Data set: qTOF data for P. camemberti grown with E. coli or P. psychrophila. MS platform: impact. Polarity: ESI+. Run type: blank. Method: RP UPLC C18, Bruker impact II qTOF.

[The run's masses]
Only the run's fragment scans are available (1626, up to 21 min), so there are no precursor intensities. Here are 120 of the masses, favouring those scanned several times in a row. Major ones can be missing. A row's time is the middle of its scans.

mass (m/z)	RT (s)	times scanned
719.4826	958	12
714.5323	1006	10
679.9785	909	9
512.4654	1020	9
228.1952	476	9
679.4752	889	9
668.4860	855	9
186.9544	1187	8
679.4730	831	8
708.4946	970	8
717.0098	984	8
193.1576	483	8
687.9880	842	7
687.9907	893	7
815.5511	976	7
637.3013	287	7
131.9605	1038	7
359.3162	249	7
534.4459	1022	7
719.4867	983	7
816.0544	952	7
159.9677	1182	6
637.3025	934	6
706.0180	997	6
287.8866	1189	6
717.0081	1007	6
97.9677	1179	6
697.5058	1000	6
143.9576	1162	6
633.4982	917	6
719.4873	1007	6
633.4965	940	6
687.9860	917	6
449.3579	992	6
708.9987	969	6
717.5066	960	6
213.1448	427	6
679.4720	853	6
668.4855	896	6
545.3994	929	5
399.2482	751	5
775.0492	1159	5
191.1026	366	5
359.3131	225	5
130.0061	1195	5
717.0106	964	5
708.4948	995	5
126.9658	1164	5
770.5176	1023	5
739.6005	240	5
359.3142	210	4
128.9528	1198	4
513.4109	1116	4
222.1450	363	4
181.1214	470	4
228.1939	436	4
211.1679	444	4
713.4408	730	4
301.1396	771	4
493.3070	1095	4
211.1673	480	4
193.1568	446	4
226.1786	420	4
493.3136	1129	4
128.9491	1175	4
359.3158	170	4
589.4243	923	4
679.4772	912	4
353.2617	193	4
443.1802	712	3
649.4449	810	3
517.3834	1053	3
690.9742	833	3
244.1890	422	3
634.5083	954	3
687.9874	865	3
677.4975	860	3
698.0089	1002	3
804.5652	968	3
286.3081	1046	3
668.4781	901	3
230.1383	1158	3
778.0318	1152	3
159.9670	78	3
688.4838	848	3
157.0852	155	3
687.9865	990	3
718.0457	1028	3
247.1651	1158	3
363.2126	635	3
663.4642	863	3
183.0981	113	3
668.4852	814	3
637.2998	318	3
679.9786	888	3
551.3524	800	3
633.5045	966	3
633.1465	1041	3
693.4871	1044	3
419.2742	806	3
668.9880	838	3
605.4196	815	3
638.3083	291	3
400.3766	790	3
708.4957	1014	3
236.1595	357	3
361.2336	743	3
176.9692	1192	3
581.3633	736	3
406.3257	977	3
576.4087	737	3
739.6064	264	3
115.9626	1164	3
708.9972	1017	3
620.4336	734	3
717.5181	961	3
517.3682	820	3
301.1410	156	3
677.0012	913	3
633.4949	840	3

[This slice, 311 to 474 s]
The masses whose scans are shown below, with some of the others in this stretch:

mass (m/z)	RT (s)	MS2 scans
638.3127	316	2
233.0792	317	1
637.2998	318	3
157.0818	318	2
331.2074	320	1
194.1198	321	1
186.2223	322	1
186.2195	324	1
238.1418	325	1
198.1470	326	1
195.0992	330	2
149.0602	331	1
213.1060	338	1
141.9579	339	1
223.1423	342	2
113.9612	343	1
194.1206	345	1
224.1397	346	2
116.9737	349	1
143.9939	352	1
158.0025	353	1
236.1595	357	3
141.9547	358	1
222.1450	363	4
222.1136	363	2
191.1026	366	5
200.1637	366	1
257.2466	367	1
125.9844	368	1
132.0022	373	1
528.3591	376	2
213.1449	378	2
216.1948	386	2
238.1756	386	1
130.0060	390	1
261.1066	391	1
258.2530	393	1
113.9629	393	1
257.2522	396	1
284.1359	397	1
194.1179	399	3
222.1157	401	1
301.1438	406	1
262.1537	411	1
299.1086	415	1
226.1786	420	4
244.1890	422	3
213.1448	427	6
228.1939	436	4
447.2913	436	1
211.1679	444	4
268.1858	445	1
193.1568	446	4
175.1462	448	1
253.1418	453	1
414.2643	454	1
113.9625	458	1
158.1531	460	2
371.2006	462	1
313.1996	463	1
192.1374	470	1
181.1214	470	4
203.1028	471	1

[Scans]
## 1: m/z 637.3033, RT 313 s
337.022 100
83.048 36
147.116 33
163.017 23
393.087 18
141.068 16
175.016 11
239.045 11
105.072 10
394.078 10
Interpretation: Tentatively Neomycin, NCC1OC(OC2C(CO)OC(OC3C(O)C(N)CC(N)C3OC3OC(CN)C(O)C(O)C3N)C2O)C(N)C(O)C1O or a related isomer (C23H46N6O13, [M+Na]+).
Peak assignments:
83.048: C3H8NaO+
147.116: C11H15+
239.045: C13H7N2O3+

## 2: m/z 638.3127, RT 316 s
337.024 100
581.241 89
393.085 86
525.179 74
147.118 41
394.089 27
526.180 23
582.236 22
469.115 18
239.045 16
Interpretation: Tentative composition C33H51O8P2+. The selected precursor is its M+1 isotope peak.

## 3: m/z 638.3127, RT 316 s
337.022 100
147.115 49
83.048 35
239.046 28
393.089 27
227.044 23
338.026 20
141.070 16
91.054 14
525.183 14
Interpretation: Tentative composition C33H51O8P2+. The selected precursor is its M+1 isotope peak.

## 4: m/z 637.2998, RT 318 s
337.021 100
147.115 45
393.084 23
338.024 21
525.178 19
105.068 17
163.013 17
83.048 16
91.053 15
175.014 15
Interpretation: Tentative composition C23H46N6NaO13+.
Peak assignments:
83.048: C3H8NaO+
525.178: C15H30N6NaO13+ loss of C8H16

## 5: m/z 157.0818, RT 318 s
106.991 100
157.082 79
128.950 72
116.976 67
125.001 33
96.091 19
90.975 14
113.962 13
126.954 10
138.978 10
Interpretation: Tentative composition C6H14NaO3+. This spectrum alone may not be enough to confirm it. Much of the strong signal is not assigned to this ion.

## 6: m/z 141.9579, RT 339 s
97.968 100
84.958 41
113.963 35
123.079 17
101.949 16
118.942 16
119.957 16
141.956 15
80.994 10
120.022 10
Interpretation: Reads as inorganic or metal-containing ion.

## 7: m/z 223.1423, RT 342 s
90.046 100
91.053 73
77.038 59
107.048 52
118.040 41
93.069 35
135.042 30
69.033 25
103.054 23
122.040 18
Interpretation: Tentative composition C12H19N2O2+.

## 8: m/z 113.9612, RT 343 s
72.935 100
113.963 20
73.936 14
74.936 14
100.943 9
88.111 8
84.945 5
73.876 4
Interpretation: Reads as inorganic or metal-containing ion.

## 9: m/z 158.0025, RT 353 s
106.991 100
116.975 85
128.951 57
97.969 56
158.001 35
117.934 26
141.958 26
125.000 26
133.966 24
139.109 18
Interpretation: Reads as inorganic or metal-containing ion.

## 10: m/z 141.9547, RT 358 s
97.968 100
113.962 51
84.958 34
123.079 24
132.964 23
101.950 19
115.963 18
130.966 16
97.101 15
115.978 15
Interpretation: Reads as inorganic or metal-containing ion.

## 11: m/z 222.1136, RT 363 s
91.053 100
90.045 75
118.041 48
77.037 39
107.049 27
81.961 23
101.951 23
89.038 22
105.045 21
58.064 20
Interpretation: Tentative composition C12H16NO3+.

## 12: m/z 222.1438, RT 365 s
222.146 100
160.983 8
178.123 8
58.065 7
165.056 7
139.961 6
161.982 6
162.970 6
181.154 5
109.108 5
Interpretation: Tentative composition C11H21NNaO2+. Another ion of the same compound would help confirm this.

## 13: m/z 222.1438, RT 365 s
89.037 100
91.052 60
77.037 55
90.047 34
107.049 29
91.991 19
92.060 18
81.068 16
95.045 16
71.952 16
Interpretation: Tentative composition C11H21NNaO2+. Another ion of the same compound would help confirm this.
Peak assignments:
90.047: C7H6+•
107.049: C7H7O+

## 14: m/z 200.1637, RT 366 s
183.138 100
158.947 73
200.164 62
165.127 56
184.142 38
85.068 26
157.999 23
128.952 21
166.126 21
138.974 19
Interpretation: Tentative composition C11H22NO2+. Much of the strong signal is not assigned to this ion.

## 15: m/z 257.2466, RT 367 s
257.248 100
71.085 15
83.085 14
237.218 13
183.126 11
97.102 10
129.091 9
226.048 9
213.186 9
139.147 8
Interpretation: Tentative composition C16H33O2+.

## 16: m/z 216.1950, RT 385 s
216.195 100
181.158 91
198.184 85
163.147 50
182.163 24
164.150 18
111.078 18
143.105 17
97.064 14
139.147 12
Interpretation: Ion formula C12H26NO2+; adduct and structure open.

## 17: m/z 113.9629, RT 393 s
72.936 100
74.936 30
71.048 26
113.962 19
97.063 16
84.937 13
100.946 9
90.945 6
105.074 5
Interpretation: Reads as inorganic or metal-containing ion.

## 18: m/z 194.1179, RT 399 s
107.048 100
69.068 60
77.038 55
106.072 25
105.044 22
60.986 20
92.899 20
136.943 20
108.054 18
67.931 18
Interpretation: Ion formula C11H16NO2+; adduct and structure open. Much of the strong signal is not assigned to this ion.

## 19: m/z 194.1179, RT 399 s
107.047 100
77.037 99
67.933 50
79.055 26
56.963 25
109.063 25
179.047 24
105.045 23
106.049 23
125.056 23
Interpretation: Ion formula C11H16NO2+; adduct and structure open. This scan alone may not settle the call. Much of the strong signal is not assigned to this ion.

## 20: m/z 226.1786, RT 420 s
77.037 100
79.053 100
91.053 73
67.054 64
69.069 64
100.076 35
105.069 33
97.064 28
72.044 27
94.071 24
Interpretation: Ion formula C13H24NO2+; adduct and structure open. This scan alone may not settle the call.

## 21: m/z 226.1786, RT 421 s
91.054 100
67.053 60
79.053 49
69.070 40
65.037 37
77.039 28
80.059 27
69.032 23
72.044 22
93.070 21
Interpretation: Tentative composition C13H24NO2+. This scan alone may not settle the call.

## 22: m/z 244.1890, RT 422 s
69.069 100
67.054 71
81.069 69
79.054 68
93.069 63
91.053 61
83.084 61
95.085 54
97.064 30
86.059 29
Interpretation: Tentative composition C13H26NO3+. Another ion of the same compound would help confirm this.
Peak assignments:
67.054: C5H7+ loss of C8H19NO3
79.054: C6H7+
81.069: C6H9+ loss of C7H17NO3
91.053: C7H7+
93.069: C7H9+
95.085: C7H11+ loss of C6H15NO3
97.064: C6H9O+ loss of C7H17NO2

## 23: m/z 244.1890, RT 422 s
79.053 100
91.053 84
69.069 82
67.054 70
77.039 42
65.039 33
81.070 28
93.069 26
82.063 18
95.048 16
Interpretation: Tentative composition C13H26NO3+. Another ion of the same compound would help confirm this.

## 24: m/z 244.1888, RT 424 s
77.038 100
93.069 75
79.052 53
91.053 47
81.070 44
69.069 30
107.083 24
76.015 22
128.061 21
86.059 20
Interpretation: Tentative composition C13H26NO3+. Another ion of the same compound would help confirm this.

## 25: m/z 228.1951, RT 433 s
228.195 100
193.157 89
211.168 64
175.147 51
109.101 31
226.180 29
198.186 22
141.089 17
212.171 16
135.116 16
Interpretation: Ion formula C13H26NO2+; adduct and structure open.

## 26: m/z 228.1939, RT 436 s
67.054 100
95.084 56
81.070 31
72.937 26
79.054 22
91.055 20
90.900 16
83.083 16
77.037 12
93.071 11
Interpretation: Tentative composition C13H26NO2+.
Peak assignments:
67.054: C5H7+ loss of C8H19NO2
79.054: C6H7+
81.070: C6H9+ loss of C7H17NO2
91.055: C7H7+

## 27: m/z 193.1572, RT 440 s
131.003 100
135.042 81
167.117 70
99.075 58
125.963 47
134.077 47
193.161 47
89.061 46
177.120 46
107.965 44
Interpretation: Tentative composition C13H21O+. Another ion of the same compound would help confirm this. Much of the strong signal is not assigned to this ion.

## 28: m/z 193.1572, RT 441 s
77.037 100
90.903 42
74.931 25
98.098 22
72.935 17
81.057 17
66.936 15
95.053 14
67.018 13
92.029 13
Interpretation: Tentative composition C13H21O+. Another ion of the same compound would help confirm this. Much of the strong signal is not assigned to this ion.

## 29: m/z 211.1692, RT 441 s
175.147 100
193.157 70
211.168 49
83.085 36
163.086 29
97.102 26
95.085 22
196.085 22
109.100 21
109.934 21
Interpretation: Tentative composition C13H23O2+.

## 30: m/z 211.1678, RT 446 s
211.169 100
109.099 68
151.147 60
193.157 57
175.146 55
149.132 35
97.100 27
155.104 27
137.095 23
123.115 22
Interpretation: Tentative composition C13H23O2+.

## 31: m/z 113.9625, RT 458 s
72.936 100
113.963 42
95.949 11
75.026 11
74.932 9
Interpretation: Reads as inorganic or metal-containing ion.

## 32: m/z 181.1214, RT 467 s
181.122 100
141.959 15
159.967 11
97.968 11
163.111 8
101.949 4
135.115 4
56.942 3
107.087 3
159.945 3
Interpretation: Tentative composition C11H17O2+.

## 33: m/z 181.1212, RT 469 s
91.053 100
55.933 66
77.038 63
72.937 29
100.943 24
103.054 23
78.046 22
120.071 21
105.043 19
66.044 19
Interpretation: Tentative composition C11H17O2+. This scan alone may not settle the call. Much of the strong signal is not assigned to this ion.

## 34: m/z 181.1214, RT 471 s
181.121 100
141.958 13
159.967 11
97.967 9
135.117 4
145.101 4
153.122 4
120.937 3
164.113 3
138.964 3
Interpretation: Tentative composition C11H17O2+. This scan alone may not settle the call.

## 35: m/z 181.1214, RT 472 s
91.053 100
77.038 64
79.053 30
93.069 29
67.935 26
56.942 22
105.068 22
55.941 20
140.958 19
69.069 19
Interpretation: Tentative composition C11H17O2+. This scan alone may not settle the call.

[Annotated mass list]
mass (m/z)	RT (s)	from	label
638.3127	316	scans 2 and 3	perhaps an isotope peak of C33H51O8P2+
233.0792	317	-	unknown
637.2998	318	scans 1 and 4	tentatively Neomycin or an isomer, C23H46N6O13 [M+Na]+
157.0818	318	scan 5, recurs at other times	tentatively C6H14NaO3+ (the spectrum may be mixed) (perhaps background, or a peak's tail)
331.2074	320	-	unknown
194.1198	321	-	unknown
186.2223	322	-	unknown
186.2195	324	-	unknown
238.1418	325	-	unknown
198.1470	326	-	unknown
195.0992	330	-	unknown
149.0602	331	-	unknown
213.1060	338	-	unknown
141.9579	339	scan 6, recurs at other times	probably an inorganic or metal-containing ion (perhaps background, or a peak's tail)
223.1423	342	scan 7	tentatively C12H19N2O2+
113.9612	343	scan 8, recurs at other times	probably an inorganic or metal-containing ion (perhaps background, or a peak's tail)
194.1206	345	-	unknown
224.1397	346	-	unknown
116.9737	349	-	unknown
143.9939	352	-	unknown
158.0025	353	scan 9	probably an inorganic or metal-containing ion
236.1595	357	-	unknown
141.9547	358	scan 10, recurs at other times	probably an inorganic or metal-containing ion (perhaps background, or a peak's tail)
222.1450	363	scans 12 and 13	tentatively C11H21NNaO2+
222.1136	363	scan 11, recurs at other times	tentatively C12H16NO3+ (perhaps background, or a peak's tail)
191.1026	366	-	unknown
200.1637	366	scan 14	tentatively C11H22NO2+ (the spectrum may be mixed)
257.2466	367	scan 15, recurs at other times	tentatively C16H33O2+ (perhaps background, or a peak's tail)
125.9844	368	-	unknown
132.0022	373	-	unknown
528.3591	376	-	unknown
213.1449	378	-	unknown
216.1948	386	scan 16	probably C12H26NO2+
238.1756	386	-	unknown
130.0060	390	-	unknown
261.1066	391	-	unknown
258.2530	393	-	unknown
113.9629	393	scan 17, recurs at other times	probably an inorganic or metal-containing ion (perhaps background, or a peak's tail)
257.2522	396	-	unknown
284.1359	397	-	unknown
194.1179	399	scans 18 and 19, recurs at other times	probably C11H16NO2+ (the spectrum may be mixed) (perhaps background, or a peak's tail)
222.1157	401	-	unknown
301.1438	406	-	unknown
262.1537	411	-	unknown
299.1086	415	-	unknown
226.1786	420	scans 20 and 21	probably C13H24NO2+
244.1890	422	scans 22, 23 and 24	tentatively C13H26NO3+
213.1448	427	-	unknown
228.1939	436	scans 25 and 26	probably C13H26NO2+
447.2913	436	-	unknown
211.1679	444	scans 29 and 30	tentatively C13H23O2+
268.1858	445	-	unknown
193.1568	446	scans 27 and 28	tentatively C13H21O+ (the spectrum may be mixed)
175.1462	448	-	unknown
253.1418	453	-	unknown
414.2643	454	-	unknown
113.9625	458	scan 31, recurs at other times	probably an inorganic or metal-containing ion (perhaps background, or a peak's tail)
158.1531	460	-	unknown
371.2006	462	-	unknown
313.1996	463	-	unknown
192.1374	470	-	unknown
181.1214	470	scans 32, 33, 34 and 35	tentatively C11H17O2+
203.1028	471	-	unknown